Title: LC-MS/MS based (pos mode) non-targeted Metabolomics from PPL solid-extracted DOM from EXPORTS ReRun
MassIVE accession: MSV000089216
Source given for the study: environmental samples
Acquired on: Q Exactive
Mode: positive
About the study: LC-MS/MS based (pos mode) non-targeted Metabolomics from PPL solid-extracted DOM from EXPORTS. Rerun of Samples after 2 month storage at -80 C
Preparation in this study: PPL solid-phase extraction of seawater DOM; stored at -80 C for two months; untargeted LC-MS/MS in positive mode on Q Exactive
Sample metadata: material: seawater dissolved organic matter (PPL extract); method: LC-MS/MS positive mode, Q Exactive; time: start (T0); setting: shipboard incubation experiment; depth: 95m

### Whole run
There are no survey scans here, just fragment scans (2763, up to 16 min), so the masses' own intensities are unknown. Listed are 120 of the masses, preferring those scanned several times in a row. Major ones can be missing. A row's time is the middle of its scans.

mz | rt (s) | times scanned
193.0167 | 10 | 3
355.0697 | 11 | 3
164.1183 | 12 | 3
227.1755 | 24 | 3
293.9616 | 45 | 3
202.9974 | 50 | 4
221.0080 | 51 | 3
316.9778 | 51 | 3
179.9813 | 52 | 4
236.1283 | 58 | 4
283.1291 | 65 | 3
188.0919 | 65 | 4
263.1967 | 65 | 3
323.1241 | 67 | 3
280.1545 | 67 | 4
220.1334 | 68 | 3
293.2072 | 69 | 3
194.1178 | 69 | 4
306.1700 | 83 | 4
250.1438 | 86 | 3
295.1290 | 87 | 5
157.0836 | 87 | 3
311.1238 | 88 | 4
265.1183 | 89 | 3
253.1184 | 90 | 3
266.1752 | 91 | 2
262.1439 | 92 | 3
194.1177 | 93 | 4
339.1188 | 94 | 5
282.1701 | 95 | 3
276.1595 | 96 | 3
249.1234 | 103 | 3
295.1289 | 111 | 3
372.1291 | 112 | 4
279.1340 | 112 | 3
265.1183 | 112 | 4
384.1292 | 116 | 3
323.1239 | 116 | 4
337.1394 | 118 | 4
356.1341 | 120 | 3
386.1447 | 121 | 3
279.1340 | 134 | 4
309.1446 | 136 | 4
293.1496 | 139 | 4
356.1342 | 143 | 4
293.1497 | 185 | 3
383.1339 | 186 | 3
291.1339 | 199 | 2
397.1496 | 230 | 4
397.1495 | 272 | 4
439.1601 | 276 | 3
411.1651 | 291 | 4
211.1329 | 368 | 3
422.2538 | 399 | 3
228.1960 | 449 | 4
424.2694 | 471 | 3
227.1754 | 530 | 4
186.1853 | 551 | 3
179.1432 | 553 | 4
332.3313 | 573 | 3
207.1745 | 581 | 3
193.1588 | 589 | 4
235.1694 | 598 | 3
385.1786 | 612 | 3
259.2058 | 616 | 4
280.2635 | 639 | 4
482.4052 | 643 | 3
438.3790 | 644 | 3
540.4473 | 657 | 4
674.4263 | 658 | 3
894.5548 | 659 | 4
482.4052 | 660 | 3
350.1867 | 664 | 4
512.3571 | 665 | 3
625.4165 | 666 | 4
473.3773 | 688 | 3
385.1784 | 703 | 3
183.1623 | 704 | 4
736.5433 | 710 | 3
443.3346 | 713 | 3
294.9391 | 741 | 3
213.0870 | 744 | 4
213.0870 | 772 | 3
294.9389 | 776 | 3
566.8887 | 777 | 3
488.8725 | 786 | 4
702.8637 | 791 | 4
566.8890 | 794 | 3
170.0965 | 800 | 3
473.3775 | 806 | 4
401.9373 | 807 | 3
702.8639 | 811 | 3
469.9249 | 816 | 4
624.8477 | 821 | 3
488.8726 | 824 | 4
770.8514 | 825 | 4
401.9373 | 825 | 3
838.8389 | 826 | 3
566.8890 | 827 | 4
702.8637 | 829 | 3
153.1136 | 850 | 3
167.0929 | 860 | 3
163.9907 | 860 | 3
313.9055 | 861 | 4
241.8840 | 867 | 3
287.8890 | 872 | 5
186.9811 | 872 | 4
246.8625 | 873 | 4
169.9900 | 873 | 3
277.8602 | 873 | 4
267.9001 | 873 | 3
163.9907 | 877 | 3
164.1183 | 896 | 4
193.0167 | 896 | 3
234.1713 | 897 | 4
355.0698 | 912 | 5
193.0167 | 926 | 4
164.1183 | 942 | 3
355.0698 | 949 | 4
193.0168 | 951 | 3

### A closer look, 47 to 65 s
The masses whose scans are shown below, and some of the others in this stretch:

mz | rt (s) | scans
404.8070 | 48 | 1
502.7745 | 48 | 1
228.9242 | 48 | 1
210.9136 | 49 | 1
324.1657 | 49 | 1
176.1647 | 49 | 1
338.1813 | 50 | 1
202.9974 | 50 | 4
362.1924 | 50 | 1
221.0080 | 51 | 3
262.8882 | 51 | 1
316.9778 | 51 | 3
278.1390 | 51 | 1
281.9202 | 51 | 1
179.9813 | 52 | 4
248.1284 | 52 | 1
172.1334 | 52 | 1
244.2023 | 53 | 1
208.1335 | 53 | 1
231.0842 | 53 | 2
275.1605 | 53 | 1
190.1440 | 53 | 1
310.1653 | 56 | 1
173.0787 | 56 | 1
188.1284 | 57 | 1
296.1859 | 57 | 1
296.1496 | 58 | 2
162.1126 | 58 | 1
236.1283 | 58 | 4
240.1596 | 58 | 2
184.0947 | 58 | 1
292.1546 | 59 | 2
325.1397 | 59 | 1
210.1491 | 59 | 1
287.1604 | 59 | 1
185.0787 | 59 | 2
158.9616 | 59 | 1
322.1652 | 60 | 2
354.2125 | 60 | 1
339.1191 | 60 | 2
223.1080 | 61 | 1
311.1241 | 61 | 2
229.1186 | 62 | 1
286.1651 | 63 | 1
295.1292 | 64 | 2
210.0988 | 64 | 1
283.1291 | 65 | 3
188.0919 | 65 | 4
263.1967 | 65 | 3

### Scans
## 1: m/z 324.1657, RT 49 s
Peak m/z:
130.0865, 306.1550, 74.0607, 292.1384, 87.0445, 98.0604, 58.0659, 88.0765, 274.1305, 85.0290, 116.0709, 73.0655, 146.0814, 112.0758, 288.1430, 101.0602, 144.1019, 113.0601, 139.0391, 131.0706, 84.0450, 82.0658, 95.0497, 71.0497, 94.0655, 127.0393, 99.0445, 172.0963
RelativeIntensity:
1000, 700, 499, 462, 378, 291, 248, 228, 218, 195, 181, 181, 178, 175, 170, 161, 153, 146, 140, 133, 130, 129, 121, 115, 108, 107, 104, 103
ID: Ion C13H26NO8+, likely [M+H]+ of C13H25NO8; structure open.
Fragment ions:
- 58.0659: C3H8N+
- 71.0497: C4H7O+
- 73.0655: C4H9O+
- 74.0607: C3H8NO+
- 82.0658: C5H8N+
- 84.0450: C4H6NO+
- 85.0290: C4H5O2+
- 87.0445: C4H7O2+
- 88.0765: C4H10NO+
- 94.0655: C6H8N+
- 95.0497: C6H7O+
- 98.0604: C5H8NO+
- 99.0445: C5H7O2+
- 101.0602: C5H9O2+
- 112.0758: C6H10NO+
- 113.0601: C6H9O2+
- 116.0709: C5H10NO2+
- 127.0393: C6H7O3+
- 130.0865: C6H12NO2+
- 131.0706: C6H11O3+
- 139.0391: C7H7O3+
- 144.1019: C7H14NO2+
- 146.0814: C6H12NO3+
- 172.0963: C8H14NO3+
- 306.1550: C13H24NO7+

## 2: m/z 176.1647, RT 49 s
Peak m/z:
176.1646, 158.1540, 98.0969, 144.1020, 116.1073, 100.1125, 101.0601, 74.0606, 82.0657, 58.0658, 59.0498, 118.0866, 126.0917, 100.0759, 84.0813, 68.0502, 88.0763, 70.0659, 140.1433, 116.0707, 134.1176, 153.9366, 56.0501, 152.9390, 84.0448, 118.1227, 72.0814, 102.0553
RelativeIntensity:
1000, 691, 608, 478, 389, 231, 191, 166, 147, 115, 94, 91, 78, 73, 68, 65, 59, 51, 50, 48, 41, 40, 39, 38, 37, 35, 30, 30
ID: Ion C9H22NO2+, likely [M+H]+ of C9H21NO2; structure open.
Fragment ions:
- 56.0501: C3H6N+
- 58.0658: C3H8N+
- 59.0498: C3H7O+
- 68.0502: C4H6N+
- 70.0659: C4H8N+
- 72.0814: C4H10N+
- 74.0606: C3H8NO+
- 82.0657: C5H8N+
- 84.0813: C5H10N+
- 88.0763: C4H10NO+
- 98.0969: C6H12N+
- 100.1125: C6H14N+
- 116.1073: C6H14NO+
- 118.0866: C5H12NO2+
- 118.1227: C6H16NO+
- 134.1176: C6H16NO2+
- 140.1433: C9H18N+
- 158.1540: C9H20NO+
- 176.1646: precursor
Candidates for C9H21NO2 [M+H]+, with the chance of each:
- 1-[2-hydroxypropyl(propyl)amino]propan-2-ol, CCCN(CC(C)O)CC(C)O (19%)
- 1-[1-hydroxypropyl(propyl)amino]propan-1-ol, CCCN(C(O)CC)C(O)CC (4%)
- not listed (77%)

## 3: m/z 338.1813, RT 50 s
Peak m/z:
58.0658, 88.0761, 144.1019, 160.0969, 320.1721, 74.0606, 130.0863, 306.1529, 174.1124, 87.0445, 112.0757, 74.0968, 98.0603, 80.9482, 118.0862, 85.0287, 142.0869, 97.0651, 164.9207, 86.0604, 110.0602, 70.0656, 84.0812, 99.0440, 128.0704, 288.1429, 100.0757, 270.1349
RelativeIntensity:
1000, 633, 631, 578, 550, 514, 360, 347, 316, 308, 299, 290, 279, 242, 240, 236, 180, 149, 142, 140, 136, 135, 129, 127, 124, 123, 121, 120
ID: Ion C14H28NO8+, likely [M+H]+ of C14H27NO8; structure open. Likely class: Organooxygen compounds.
Fragment ions:
- 58.0658: C3H8N+
- 70.0656: C4H8N+
- 74.0606: C3H8NO+
- 74.0968: C4H12N+
- 84.0812: C5H10N+
- 85.0287: C4H5O2+
- 86.0604: C4H8NO+
- 87.0445: C4H7O2+
- 88.0761: C4H10NO+
- 97.0651: C6H9O+
- 98.0603: C5H8NO+
- 99.0440: C5H7O2+
- 100.0757: C5H10NO+
- 110.0602: C6H8NO+
- 112.0757: C6H10NO+
- 118.0862: C5H12NO2+
- 128.0704: C6H10NO2+
- 130.0863: C6H12NO2+
- 142.0869: C7H12NO2+
- 144.1019: C7H14NO2+
- 160.0969: C7H14NO3+
- 174.1124: C8H16NO3+
- 270.1349: C13H20NO5+
- 320.1721: C14H26NO7+

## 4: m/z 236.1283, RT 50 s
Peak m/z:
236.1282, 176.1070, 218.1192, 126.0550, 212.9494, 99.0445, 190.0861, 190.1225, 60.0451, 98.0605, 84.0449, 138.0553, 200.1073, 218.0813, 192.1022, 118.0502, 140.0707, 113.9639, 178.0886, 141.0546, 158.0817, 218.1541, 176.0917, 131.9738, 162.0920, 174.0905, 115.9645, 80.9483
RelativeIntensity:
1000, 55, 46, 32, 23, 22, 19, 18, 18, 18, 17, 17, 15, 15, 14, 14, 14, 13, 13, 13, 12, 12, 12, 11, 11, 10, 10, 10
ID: Composition C13H18NO3+; not identified further.
Fragment ions:
- 60.0451: C2H6NO+
- 84.0449: C4H6NO+
- 98.0605: C5H8NO+
- 99.0445: C5H7O2+
- 118.0502: C4H8NO3+
- 126.0550: C6H8NO2+
- 138.0553: C7H8NO2+
- 140.0707: C7H10NO2+
- 141.0546: C7H9O3+
- 158.0817: C7H12NO3+
- 162.0920: C10H12NO+
- 176.1070: C11H14NO+
- 190.0861: C11H12NO2+
- 190.1225: C12H16NO+
- 192.1022: C11H14NO2+
- 200.1073: C13H14NO+
- 236.1282: precursor

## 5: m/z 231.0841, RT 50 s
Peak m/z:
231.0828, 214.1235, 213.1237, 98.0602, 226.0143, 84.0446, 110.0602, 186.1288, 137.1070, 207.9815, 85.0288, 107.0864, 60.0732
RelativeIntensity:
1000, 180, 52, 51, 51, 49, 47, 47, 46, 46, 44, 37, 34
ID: By mass alone: 110.0602 C6H8NO+, 98.0602 C5H8NO+, 84.0446 C4H6NO+. Commonly read as 84.0446 (glutamate or glutamine fragment), though other structures fit. No confident formula. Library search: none.

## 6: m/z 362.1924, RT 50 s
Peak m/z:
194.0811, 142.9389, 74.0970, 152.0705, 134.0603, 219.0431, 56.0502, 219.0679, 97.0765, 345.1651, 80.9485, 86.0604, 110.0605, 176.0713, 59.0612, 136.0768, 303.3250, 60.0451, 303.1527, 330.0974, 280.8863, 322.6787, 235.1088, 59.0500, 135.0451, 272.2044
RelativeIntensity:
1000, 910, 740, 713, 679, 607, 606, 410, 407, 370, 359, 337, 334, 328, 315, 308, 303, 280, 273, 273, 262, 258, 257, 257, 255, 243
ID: By mass alone: 110.0605 C6H8NO+, 97.0765 C5H9N2+, 86.0604 C4H8NO+, 74.0970 C4H12N+. No confident formula. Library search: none.

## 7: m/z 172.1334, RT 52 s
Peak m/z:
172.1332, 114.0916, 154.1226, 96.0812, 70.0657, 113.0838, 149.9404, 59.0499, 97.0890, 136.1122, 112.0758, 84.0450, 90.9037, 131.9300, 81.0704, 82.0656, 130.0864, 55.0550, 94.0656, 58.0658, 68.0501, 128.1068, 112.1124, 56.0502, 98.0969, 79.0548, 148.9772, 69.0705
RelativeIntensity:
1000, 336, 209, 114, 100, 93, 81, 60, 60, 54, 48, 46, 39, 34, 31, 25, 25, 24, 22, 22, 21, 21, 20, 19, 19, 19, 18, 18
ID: Composition C9H18NO2+; not identified further.
Fragment ions:
- 55.0550: C4H7+
- 56.0502: C3H6N+
- 58.0658: C3H8N+
- 59.0499: C3H7O+
- 68.0501: C4H6N+
- 69.0705: C5H9+
- 70.0657: C4H8N+
- 79.0548: C6H7+
- 81.0704: C6H9+
- 82.0656: C5H8N+
- 84.0450: C4H6NO+
- 94.0656: C6H8N+
- 96.0812: C6H10N+
- 98.0969: C6H12N+
- 112.0758: C6H10NO+
- 112.1124: C7H14N+
- 114.0916: C6H12NO+
- 128.1068: C7H14NO+
- 130.0864: C6H12NO2+
- 136.1122: C9H14N+
- 154.1226: C9H16NO+
- 172.1332: precursor

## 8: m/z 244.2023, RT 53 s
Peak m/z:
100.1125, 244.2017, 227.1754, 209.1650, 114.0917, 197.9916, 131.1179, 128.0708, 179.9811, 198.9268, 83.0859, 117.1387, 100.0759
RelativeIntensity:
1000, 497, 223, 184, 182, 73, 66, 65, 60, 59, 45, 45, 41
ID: Ion C12H26N3O2+, likely [M+H]+ of C12H25N3O2; structure open.
Fragment ions:
- 83.0859: C6H11+
- 100.0759: C5H10NO+
- 100.1125: C6H14N+
- 114.0917: C6H12NO+
- 117.1387: C6H17N2+
- 128.0708: C6H10NO2+
- 131.1179: C6H15N2O+
- 209.1650: C12H21N2O+
- 227.1754: C12H23N2O2+
- 244.2017: precursor
Candidates for C12H25N3O2 [M+H]+, with the chance of each:
- N'-(6-aminohexyl)hexanediamide, NCCCCCCNC(=O)CCCCC(N)=O (27%)
- not listed (73%)

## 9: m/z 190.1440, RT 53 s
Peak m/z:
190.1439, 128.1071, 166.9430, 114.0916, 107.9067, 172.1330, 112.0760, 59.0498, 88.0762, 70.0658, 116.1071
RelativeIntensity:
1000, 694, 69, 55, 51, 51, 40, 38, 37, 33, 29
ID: Ion C9H20NO3+, likely [M+H]+ of C9H19NO3; structure open.
Fragment ions:
- 59.0498: C3H7O+
- 70.0658: C4H8N+
- 88.0762: C4H10NO+
- 112.0760: C6H10NO+
- 114.0916: C6H12NO+
- 116.1071: C6H14NO+
- 128.1071: C7H14NO+
- 172.1330: C9H18NO2+
- 190.1439: precursor

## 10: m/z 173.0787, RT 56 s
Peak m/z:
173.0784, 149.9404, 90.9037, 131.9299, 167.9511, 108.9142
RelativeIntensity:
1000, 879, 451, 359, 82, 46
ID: Reads as inorganic or metal-containing ion.

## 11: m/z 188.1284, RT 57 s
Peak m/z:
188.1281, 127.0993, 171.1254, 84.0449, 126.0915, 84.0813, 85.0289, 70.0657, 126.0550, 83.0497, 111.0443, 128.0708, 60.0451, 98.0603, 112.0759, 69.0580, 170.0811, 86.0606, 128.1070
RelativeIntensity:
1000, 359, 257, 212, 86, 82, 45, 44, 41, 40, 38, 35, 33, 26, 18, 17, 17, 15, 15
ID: Composition C9H18NO3+; not identified further.
Fragment ions:
- 60.0451: C2H6NO+
- 70.0657: C4H8N+
- 83.0497: C5H7O+
- 84.0449: C4H6NO+
- 84.0813: C5H10N+
- 85.0289: C4H5O2+
- 86.0606: C4H8NO+
- 98.0603: C5H8NO+
- 111.0443: C6H7O2+
- 112.0759: C6H10NO+
- 126.0550: C6H8NO2+
- 126.0915: C7H12NO+
- 128.0708: C6H10NO2+
- 128.1070: C7H14NO+
- 188.1281: precursor

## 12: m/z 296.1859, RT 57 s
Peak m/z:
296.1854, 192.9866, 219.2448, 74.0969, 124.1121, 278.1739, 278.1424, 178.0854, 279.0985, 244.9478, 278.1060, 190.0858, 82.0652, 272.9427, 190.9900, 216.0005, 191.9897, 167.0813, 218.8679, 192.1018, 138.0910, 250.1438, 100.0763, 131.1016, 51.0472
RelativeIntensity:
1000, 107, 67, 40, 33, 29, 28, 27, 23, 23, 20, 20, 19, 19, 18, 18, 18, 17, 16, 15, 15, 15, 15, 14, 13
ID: Tentative composition C16H26NO4+.

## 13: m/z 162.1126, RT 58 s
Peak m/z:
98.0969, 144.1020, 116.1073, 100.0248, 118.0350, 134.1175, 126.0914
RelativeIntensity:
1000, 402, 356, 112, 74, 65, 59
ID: Composition C7H16NO3+; not identified further. Likely class: Carboxylic acids and derivatives.
Fragment ions:
- 98.0969: C6H12N+
- 116.1073: C6H14NO+
- 126.0914: C7H12NO+
- 134.1175: C6H16NO2+
- 144.1020: C7H14NO2+

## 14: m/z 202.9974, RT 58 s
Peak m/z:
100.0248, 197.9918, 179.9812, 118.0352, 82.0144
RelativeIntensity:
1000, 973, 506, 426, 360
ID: Reads as magnesium adduct ion (MgC4H7N2O4S+).

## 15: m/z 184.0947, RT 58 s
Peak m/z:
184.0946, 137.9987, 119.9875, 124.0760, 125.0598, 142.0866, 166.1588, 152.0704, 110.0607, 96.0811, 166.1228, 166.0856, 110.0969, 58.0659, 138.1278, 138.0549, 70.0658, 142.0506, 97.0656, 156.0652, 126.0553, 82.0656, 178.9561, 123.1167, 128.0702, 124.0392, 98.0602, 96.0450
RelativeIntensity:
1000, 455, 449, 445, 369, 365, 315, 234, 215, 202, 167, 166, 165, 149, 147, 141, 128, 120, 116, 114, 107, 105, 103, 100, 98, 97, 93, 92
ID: Composition C7H15NNaO3+; not identified further. This ion alone may not settle the call.

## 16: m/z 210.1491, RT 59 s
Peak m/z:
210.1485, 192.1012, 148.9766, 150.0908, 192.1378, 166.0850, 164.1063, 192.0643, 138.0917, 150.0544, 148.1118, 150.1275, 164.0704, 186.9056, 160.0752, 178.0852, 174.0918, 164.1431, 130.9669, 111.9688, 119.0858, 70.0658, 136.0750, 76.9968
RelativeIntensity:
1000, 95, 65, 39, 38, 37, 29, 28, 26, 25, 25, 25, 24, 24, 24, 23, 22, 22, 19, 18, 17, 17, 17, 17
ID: Tentative composition C12H20NO2+. This scan alone may not settle the call.

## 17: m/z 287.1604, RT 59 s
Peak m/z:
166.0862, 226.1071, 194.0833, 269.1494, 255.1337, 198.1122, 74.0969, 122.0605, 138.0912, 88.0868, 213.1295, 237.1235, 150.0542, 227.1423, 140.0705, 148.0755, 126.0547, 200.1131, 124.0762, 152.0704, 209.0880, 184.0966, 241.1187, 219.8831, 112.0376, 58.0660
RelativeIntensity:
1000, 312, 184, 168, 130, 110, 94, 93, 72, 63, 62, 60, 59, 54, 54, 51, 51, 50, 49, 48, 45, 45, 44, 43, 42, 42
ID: Mass differences fit H2O to 269.1494, CH4O to 255.1337. By mass alone: 140.0705 C7H10NO2+, 138.0912 C8H12NO+, 122.0605 C7H8NO+, 88.0868 C3H10N3+, 74.0969 C4H12N+. No confident formula. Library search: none.

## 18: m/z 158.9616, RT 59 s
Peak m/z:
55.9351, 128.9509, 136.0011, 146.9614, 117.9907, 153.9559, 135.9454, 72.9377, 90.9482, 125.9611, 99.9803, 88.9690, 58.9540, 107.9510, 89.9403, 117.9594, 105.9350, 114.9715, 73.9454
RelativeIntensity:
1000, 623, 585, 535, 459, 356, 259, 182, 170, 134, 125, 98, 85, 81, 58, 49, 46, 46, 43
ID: Reads as salt cluster ion.

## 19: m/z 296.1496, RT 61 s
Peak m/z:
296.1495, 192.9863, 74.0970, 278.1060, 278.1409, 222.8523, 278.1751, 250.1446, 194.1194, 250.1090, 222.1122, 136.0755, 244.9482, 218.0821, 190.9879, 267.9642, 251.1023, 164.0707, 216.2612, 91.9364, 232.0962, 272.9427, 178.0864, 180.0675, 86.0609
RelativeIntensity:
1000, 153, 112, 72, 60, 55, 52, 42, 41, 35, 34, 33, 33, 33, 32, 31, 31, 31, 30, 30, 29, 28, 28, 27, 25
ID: Tentative composition C15H22NO5+. This ion alone may not settle the call.

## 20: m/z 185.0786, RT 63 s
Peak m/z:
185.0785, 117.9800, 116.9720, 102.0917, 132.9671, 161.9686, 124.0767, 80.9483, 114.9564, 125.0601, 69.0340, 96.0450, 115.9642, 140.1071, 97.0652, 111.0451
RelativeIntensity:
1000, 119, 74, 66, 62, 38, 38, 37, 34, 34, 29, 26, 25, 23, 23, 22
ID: No confident formula. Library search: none.

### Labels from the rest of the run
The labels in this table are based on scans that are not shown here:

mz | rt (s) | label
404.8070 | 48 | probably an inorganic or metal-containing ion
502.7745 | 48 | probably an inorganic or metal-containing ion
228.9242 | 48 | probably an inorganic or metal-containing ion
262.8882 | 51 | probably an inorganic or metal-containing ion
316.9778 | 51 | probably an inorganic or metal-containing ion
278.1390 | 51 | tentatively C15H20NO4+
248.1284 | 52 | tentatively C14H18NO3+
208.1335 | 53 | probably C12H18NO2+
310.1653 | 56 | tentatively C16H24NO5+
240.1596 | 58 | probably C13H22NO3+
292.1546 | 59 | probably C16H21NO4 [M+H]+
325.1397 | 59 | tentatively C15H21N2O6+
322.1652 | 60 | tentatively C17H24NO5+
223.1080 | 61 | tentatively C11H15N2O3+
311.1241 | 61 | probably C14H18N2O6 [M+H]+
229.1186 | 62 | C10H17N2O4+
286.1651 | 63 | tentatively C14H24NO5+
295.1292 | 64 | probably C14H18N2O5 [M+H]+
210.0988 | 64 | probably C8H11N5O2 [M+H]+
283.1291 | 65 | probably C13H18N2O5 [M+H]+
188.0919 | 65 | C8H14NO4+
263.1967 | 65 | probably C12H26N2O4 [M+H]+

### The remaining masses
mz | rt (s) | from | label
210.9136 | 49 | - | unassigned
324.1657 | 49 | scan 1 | probably C13H25NO8 [M+H]+
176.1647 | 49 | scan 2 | probably C9H21NO2 [M+H]+
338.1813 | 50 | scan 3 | probably C14H27NO8 [M+H]+
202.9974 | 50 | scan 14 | probably a magnesium adduct ion
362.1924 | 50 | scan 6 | unassigned
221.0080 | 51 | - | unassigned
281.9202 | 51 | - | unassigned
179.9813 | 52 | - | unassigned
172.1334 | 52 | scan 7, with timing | probably [M+H-H2O]+ of the molecule that gives 190.1440 (C9H19NO3)
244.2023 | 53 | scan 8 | probably C12H25N3O2 [M+H]+
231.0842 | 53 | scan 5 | unassigned
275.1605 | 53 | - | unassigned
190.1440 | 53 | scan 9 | probably C9H19NO3 [M+H]+
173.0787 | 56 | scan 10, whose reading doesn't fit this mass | unassigned
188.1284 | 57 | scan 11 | C9H18NO3+
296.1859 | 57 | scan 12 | tentatively C16H26NO4+
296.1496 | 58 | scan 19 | tentatively C15H22NO5+
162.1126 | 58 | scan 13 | C7H16NO3+
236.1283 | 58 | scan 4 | C13H18NO3+
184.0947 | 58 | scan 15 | probably C7H15NNaO3+
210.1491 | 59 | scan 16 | tentatively C12H20NO2+
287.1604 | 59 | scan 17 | unassigned
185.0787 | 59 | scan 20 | unassigned
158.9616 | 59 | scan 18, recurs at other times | probably a salt cluster ion (perhaps background, or a peak's tail)
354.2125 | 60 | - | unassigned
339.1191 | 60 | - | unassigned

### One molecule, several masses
- At 53 s, 2 masses probably come from one molecule, C9H19NO3: 190.1440 [M+H]+ and 172.1334 [M+H-H2O]+.